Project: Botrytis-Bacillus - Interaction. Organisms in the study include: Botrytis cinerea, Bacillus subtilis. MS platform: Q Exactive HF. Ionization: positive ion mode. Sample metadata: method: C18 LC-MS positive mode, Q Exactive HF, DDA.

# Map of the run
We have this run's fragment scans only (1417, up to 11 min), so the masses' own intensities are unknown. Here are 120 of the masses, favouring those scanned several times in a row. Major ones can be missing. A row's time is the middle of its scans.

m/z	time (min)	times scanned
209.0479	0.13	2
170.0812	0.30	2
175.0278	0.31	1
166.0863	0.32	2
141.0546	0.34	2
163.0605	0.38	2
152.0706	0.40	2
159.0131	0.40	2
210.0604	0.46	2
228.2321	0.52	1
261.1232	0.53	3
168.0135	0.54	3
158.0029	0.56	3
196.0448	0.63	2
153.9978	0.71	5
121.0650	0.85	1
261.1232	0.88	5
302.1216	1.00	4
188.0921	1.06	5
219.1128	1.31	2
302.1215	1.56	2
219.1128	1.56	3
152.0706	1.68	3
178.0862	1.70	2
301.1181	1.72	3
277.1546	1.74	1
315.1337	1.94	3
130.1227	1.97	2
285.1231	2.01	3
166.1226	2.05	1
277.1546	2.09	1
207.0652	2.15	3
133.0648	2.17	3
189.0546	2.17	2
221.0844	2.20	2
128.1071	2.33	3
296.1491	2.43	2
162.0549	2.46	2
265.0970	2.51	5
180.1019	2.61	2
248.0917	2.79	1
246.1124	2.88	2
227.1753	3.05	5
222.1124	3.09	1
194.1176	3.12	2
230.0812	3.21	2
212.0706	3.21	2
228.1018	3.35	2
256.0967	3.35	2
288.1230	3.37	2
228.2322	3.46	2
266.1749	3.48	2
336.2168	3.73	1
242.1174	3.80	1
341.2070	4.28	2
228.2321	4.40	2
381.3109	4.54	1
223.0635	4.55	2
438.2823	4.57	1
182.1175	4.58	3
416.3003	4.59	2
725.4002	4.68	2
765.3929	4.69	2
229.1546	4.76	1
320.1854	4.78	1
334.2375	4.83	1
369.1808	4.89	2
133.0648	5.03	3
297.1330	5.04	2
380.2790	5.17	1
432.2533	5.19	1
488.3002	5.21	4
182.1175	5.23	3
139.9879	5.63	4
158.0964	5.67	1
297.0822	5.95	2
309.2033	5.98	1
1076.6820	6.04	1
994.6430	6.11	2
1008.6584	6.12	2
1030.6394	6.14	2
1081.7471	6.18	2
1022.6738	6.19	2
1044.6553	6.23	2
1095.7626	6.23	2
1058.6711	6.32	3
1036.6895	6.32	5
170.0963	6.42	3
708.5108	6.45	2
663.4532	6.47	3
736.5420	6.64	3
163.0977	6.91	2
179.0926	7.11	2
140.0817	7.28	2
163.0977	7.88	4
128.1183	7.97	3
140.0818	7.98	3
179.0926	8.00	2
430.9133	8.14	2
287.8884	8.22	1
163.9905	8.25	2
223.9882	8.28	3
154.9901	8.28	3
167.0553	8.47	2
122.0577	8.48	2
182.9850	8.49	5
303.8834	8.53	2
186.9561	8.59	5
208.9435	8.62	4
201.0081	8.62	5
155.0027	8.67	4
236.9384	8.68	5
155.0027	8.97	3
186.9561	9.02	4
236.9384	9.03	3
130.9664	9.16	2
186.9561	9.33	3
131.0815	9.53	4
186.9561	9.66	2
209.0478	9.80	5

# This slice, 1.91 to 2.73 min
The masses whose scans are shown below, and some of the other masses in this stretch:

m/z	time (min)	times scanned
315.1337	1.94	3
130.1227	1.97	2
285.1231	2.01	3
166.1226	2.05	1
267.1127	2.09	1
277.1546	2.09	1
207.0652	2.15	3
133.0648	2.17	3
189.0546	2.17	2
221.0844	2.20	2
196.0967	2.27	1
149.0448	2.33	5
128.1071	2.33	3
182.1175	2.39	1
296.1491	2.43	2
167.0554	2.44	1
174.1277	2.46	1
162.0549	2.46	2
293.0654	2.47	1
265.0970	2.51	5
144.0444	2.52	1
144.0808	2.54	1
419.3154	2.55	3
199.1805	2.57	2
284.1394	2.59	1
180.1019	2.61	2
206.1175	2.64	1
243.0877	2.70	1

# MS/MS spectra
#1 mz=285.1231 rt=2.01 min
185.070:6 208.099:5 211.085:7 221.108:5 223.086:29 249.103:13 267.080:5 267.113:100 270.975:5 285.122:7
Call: Tentatively Fusarindole D, O=C(CCC(O)CO)c1nccc2c1[nH]c1ccccc12 or a related isomer (C16H16N2O3, [M+H]+). Estimated probability 0.51. Likely class: Harmala alkaloids.
Peaks:
  285.122 = C16H17N2O3+ (precursor)
  267.113 = C16H15N2O2+ (loss of H2O)
  249.103 = C16H13N2O+ (loss of 2 H2O)
  223.086 = C14H11N2O+ (loss of C2H6O2)
  221.108 = C15H13N2+ (loss of CH2O2 + H2O)
  185.070 = C11H9N2O+ (loss of C5H8O2)
Chance of each structure for C16H16N2O3 [M+H]+:
  Fusarindole D, O=C(CCC(O)CO)c1nccc2c1[nH]c1ccccc12 (0.31)
  Fusarindole E, O=C(c1nccc2c1[nH]c1ccccc12)C(O)CCCO (0.08)
  CC(O)C(O)CC(=O)c1nccc2c1[nH]c1ccccc12 (in silico) (0.03)
  not listed (0.58)

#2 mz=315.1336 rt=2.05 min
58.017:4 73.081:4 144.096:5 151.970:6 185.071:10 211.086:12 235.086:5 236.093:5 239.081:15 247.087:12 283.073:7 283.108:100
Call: Ion C17H19N2O4+, likely [M+H]+ of C17H18N2O4; structure open. Estimated probability 0.97. Likely class: Harmala alkaloids.
Peaks:
  283.108 = C16H15N2O3+ (loss of CH4O)
  247.087 = C16H11N2O+
  239.081 = C14H11N2O2+ (loss of C3H8O2)
  236.093 = C12H14NO4+ (loss of C5H5N)
  235.086 = C15H11N2O+
  211.086 = C13H11N2O+ (loss of C4H8O3)
  185.071 = C11H9N2O+ (loss of C6H10O3)
Chance of each structure for C17H18N2O4 [M+H]+:
  COC(CC(=O)c1nccc2c1[nH]c1ccccc12)C(O)CO (in silico) (0.18)
  not listed (0.82)

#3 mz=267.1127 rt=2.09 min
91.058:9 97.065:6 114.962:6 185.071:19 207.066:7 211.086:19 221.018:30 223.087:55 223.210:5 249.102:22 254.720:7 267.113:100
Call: Elutes with scan 1, and the two masses fit one molecule, C16H16N2O3, as [M+H]+ there and [M+H-H2O]+ here. The ion is then C16H15N2O2+.
Peaks:
  267.113 = C16H15N2O2+ (precursor)
  249.102 = C16H13N2O+ (loss of H2O)
  223.087 = C14H11N2O+ (loss of C2H4O)
  211.086 = C13H11N2O+ (loss of C3H4O)
  185.071 = C11H9N2O+ (loss of C5H6O)
  97.065 = C6H9O+ (loss of C10H6N2O)

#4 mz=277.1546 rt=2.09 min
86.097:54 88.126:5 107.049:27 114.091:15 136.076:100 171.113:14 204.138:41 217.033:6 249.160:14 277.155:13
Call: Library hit: Cyclo(Tyr-Leu); C15H20N2O3; [M+H]+; N1C(=O)C(CC(C)C)NC(=O)C1Cc1ccc(O)cc1. Regioisomers cannot be ruled out by MS2. Belongs to Organic acids and derivatives > Carboxylic acids and derivatives.
Peaks:
  277.155 = C15H21N2O3+ (precursor)
  204.138 = C13H18NO+ (loss of C2H3NO2)
  171.113 = C8H15N2O2+ (loss of C7H6O)
  136.076 = C8H10NO+ (loss of C7H11NO2)
  107.049 = C7H7O+ (loss of C8H14N2O2)
  86.097 = C5H12N+ (loss of C10H9NO3)

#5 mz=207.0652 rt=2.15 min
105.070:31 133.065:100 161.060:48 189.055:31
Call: Composition C11H11O4+; not identified further. Estimated probability 1.00.
Peaks:
  189.055 = C11H9O3+ (loss of H2O)
  161.060 = C10H9O2+ (loss of CH2O2)
  133.065 = C9H9O+ (loss of C2H2O3)
  105.070 = C8H9+ (loss of C3H2O4)

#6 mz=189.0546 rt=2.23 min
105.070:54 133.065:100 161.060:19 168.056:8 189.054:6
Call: Composition C11H9O3+; not identified further. Estimated probability 1.00.
Peaks:
  189.054 = C11H9O3+ (precursor)
  161.060 = C10H9O2+ (loss of CO)
  133.065 = C9H9O+ (loss of C2O2)
  105.070 = C8H9+ (loss of C3O3)

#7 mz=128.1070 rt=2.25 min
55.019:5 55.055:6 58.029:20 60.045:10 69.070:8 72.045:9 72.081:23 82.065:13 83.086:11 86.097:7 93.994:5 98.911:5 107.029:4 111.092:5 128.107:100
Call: Composition C7H14NO+; not identified further. Estimated probability 0.97.
Peaks:
  128.107 = C7H14NO+ (precursor)
  86.097 = C5H12N+ (loss of C2H2O)
  83.086 = C6H11+ (loss of CH3NO)
  82.065 = C5H8N+ (loss of C2H6O)
  72.081 = C4H10N+ (loss of C3H4O)
  72.045 = C3H6NO+ (loss of C4H8)
  69.070 = C5H9+ (loss of C2H5NO)
  60.045 = C2H6NO+ (loss of C5H8)
  58.029 = C2H4NO+ (loss of C5H10)
  55.055 = C4H7+ (loss of C3H7NO)
  55.019 = C3H3O+ (loss of C4H11N)

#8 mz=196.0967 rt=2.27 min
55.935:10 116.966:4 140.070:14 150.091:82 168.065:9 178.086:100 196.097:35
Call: Composition C10H14NO3+; not identified further. Estimated probability 1.00.
Peaks:
  196.097 = C10H14NO3+ (precursor)
  178.086 = C10H12NO2+ (loss of H2O)
  168.065 = C8H10NO3+ (loss of C2H4)
  150.091 = C9H12NO+ (loss of CH2O2)
  140.070 = C7H10NO2+ (loss of C3H4O)

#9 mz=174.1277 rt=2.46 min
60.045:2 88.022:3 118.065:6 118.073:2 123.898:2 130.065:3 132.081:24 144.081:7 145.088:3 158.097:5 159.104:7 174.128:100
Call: Likely 2,2,4-Trimethyl-1,2-dihydroquinoline, CC1=CC(C)(C)Nc2ccccc21 (C12H15N, [M+H]+). Estimated probability 0.85. Likely class: Quinolines and derivatives.
Peaks:
  174.128 = C12H16N+ (precursor)
  159.104 = C11H13N+•
  158.097 = C11H12N+ (loss of CH4)
  145.088 = C10H11N+•
  144.081 = C10H10N+ (loss of C2H6)
  132.081 = C9H10N+ (loss of C3H6)
  130.065 = C9H8N+ (loss of C3H8)
  118.065 = C8H8N+ (loss of C4H8)
Chance of each structure for C12H15N [M+H]+:
  2,2,4-Trimethyl-1,2-dihydroquinoline, CC1=CC(C)(C)Nc2ccccc21 (0.85)
  not listed (0.15)

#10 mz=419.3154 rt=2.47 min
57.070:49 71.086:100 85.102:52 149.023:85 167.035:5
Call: Ion C26H43O4+, likely [M+H]+ of C26H42O4; structure open. Estimated probability 0.98. Likely class: Benzene and substituted derivatives.
Peaks:
  167.035 = C8H7O4+
  149.023 = C8H5O3+
  85.102 = C6H13+
  71.086 = C5H11+
  57.070 = C4H9+

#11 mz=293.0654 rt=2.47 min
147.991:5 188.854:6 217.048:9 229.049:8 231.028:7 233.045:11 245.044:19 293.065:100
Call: Ion C14H13O7+, likely [M+H]+ of C14H12O7; structure open. Estimated probability 0.90.
Peaks:
  293.065 = C14H13O7+ (precursor)
  245.044 = C13H9O5+ (loss of CH4O2)
  233.045 = C12H9O5+ (loss of C2H4O2)
  231.028 = C12H7O5+ (loss of C2H6O2)
  229.049 = C13H9O4+ (loss of CH2O2 + H2O)

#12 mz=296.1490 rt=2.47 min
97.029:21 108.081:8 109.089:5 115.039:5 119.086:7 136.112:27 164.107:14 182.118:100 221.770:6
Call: Composition C15H22NO5+; not identified further. Estimated probability 0.99.
Peaks:
  182.118 = C10H16NO2+ (loss of C5H6O3)
  164.107 = C10H14NO+ (loss of C5H8O4)
  136.112 = C9H14N+ (loss of C6H8O5)
  119.086 = C9H11+ (loss of C6H11NO5)
  115.039 = C5H7O3+ (loss of C10H15NO2)
  108.081 = C7H10N+ (loss of C8H12O5)
  97.029 = C5H5O2+ (loss of C10H17NO3)

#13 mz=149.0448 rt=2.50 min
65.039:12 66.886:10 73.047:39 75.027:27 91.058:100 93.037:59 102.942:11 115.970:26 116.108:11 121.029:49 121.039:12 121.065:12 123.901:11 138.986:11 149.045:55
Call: No formula scored well. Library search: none.

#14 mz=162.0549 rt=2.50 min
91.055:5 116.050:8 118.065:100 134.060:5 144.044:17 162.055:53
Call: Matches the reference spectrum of Indole-3-carboxylic acid. Formula C9H7NO2, ion [M+H]+, structure O=C(O)c1c[nH]c2ccccc12. Class: Indoles and derivatives.
Peaks:
  162.055 = C9H8NO2+ (precursor)
  144.044 = C9H6NO+ (loss of H2O)
  134.060 = C8H8NO+ (loss of CO)
  118.065 = C8H8N+ (loss of CO2)
  116.050 = C8H6N+ (loss of CH2O2)
  91.055 = C7H7+ (loss of C2HNO2)

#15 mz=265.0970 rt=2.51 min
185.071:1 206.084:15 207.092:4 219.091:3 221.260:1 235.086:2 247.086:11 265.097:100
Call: Likely Perlolyrine, OCc1ccc(-c2nccc3c2[nH]c2ccccc23)o1 (C16H12N2O2, [M+H]+). Estimated probability 0.73.
Peaks:
  265.097 = C16H13N2O2+ (precursor)
  247.086 = C16H11N2O+ (loss of H2O)
  235.086 = C15H11N2O+ (loss of CH2O)
  219.091 = C15H11N2+ (loss of CH2O2)
  207.092 = C14H11N2+ (loss of C2H2O2)
  206.084 = C14H10N2+•
  185.071 = C11H9N2O+ (loss of C5H4O)
Chance of each structure for C16H12N2O2 [M+H]+:
  Perlolyrine, OCc1ccc(-c2nccc3c2[nH]c2ccccc23)o1 (0.73)
  not listed (0.27)

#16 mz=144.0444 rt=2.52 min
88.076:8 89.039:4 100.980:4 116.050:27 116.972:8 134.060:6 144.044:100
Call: Elutes with scan 14, and the two masses fit one molecule, C9H7NO2, as [M+H]+ there and [M+H-H2O]+ here. The ion is then C9H6NO+.
Peaks:
  144.044 = C9H6NO+ (precursor)
  116.050 = C8H6N+ (loss of CO)
  89.039 = C7H5+ (loss of C2HNO)
Chance of each structure for C9H7NO2 [M+H-H2O]+:
  Indole-2-carboxylic acid, O=C(O)c1cc2ccccc2[nH]1 (0.16)
  Indole-3-carboxylic acid, O=C(O)c1c[nH]c2ccccc12 (0.08)
  not listed (0.76)

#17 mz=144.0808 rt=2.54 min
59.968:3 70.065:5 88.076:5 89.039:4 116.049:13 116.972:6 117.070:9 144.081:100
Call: Composition C10H10N+; not identified further. Estimated probability 1.00.
Peaks:
  144.081 = C10H10N+ (precursor)
  117.070 = C9H9+ (loss of HCN)
  116.049 = C8H6N+ (loss of C2H4)
  89.039 = C7H5+ (loss of C3H5N)

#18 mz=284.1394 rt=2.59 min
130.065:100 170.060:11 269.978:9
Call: cyclo(L-Trp-L-Pro), O=C1NC(Cc2c[nH]c3ccccc23)C(=O)N2CCCC12 or a close isomer (C16H17N3O2, [M+H]+). Estimated probability 0.95. Likely class: Carboxylic acids and derivatives.
Peaks:
  170.060 = C11H8NO+ (loss of C5H10N2O)
  130.065 = C9H8N+ (loss of C7H10N2O2)

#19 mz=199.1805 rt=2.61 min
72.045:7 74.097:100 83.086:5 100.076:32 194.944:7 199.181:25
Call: Ion C11H23N2O+, likely [M+H]+ of C11H22N2O; structure open. Estimated probability 0.96. Likely class: Organic carbonic acids and derivatives.
Peaks:
  199.181 = C11H23N2O+ (precursor)
  100.076 = C5H10NO+ (loss of C6H13N)
  83.086 = C6H11+ (loss of C5H12N2O)
  74.097 = C4H12N+ (loss of C7H11NO)
  72.045 = C3H6NO+ (loss of C8H17N)
Chance of each structure for C11H22N2O [M+H]+:
  3-cyclohexyl-1,1-diethylurea, CCN(CC)C(=O)NC1CCCCC1 (0.20)
  not listed (0.80)

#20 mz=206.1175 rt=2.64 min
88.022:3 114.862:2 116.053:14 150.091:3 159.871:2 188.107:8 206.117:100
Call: Composition C12H16NO2+; not identified further. A better scan would help confirm this.

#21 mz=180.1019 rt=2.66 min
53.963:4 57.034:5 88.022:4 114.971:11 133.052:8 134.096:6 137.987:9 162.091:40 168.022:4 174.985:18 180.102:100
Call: Ion C10H14NO2+, likely [M+H]+ of C10H13NO2; structure open. A better scan would help confirm this. Estimated probability 0.80.
Peaks:
  180.102 = C10H14NO2+ (precursor)
  162.091 = C10H12NO+ (loss of H2O)
  134.096 = C9H12N+ (loss of CH2O2)
  133.052 = C8H7NO+•
  57.034 = C3H5O+ (loss of C7H9NO)

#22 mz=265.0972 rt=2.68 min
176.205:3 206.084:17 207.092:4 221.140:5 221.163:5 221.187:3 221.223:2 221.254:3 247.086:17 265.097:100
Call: Ion C16H13N2O2+, likely [M+H]+ of C16H12N2O2; structure open. Estimated probability 0.95.
Peaks:
  265.097 = C16H13N2O2+ (precursor)
  247.086 = C16H11N2O+ (loss of H2O)
  207.092 = C14H11N2+ (loss of C2H2O2)
  206.084 = C14H10N2+•
Chance of each structure for C16H12N2O2 [M+H]+:
  Perlolyrine, OCc1ccc(-c2nccc3c2[nH]c2ccccc23)o1 (0.40)
  Diftalone, O=C1c2ccccc2CN2C(=O)c3ccccc3CN12 (0.06)
  OCc1ccc(-c2nccc3[nH]c4ccccc4c23)o1 (0.06)
  not listed (0.48)

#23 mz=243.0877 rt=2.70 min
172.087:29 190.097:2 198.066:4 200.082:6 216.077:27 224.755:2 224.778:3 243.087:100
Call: Putatively lumichrome (C12H10N4O2, [M+H]+): n1c2cc(C)c(C)cc2nc2nc(O)nc(O)c12 Stereochemistry is not determined. Belongs to Pteridines and derivatives.
Peaks:
  243.087 = C12H11N4O2+ (precursor)
  216.077 = C11H10N3O2+ (loss of HCN)
  200.082 = C11H10N3O+ (loss of HNCO)
  198.066 = C11H8N3O+ (loss of CH3NO)
  172.087 = C10H10N3+ (loss of C2HNO2)

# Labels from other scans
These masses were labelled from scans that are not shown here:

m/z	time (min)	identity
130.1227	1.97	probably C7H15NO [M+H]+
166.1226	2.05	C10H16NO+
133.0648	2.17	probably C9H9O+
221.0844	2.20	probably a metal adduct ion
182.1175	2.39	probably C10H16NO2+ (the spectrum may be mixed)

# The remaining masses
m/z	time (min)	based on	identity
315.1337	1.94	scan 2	probably C17H18N2O4 [M+H]+
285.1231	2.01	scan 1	tentatively Fusarindole D or an isomer, C16H16N2O3 [M+H]+
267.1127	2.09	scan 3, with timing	probably [M+H-H2O]+ of the molecule that gives 285.1231 (tentatively Fusarindole D or an isomer)
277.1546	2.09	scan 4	putatively Cyclo(Tyr-Leu) or an isomer, C15H20N2O3 [M+H]+
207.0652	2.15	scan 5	C11H11O4+
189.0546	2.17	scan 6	C11H9O3+
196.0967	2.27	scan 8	C10H14NO3+
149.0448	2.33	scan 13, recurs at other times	not assigned (perhaps background, or a peak's tail)
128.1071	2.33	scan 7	C7H14NO+
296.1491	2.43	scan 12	C15H22NO5+
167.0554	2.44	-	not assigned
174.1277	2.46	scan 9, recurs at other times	likely 2,2,4-Trimethyl-1,2-dihydroquinoline, C12H15N [M+H]+, usually a lab contaminant (perhaps background, or a peak's tail)
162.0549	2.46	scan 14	putatively Indole-3-carboxylic acid, C9H7NO2 [M+H]+
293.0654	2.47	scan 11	probably C14H12O7 [M+H]+
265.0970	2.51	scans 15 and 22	likely Perlolyrine, C16H12N2O2 [M+H]+
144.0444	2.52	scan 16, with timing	probably [M+H-H2O]+ of the molecule that gives 162.0549 (putatively Indole-3-carboxylic acid)
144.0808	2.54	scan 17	C10H10N+
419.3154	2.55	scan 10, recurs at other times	probably C26H42O4 [M+H]+ (perhaps background, or a peak's tail)
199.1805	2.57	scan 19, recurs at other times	probably C11H22N2O [M+H]+ (perhaps background, or a peak's tail)
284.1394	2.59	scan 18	cyclo(L-Trp-L-Pro) or an isomer, C16H17N3O2 [M+H]+
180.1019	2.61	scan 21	probably C10H13NO2 [M+H]+
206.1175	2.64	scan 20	probably C12H16NO2+
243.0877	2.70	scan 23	putatively lumichrome, C12H10N4O2 [M+H]+

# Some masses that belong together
- At 2.01 min, 2 masses probably come from one molecule, tentatively Fusarindole D or an isomer (C16H16N2O3): 285.1231 [M+H]+ and 267.1127 [M+H-H2O]+.
- At 2.46 min, 2 masses probably come from one molecule, putatively Indole-3-carboxylic acid (C9H7NO2): 162.0549 [M+H]+ and 144.0444 [M+H-H2O]+.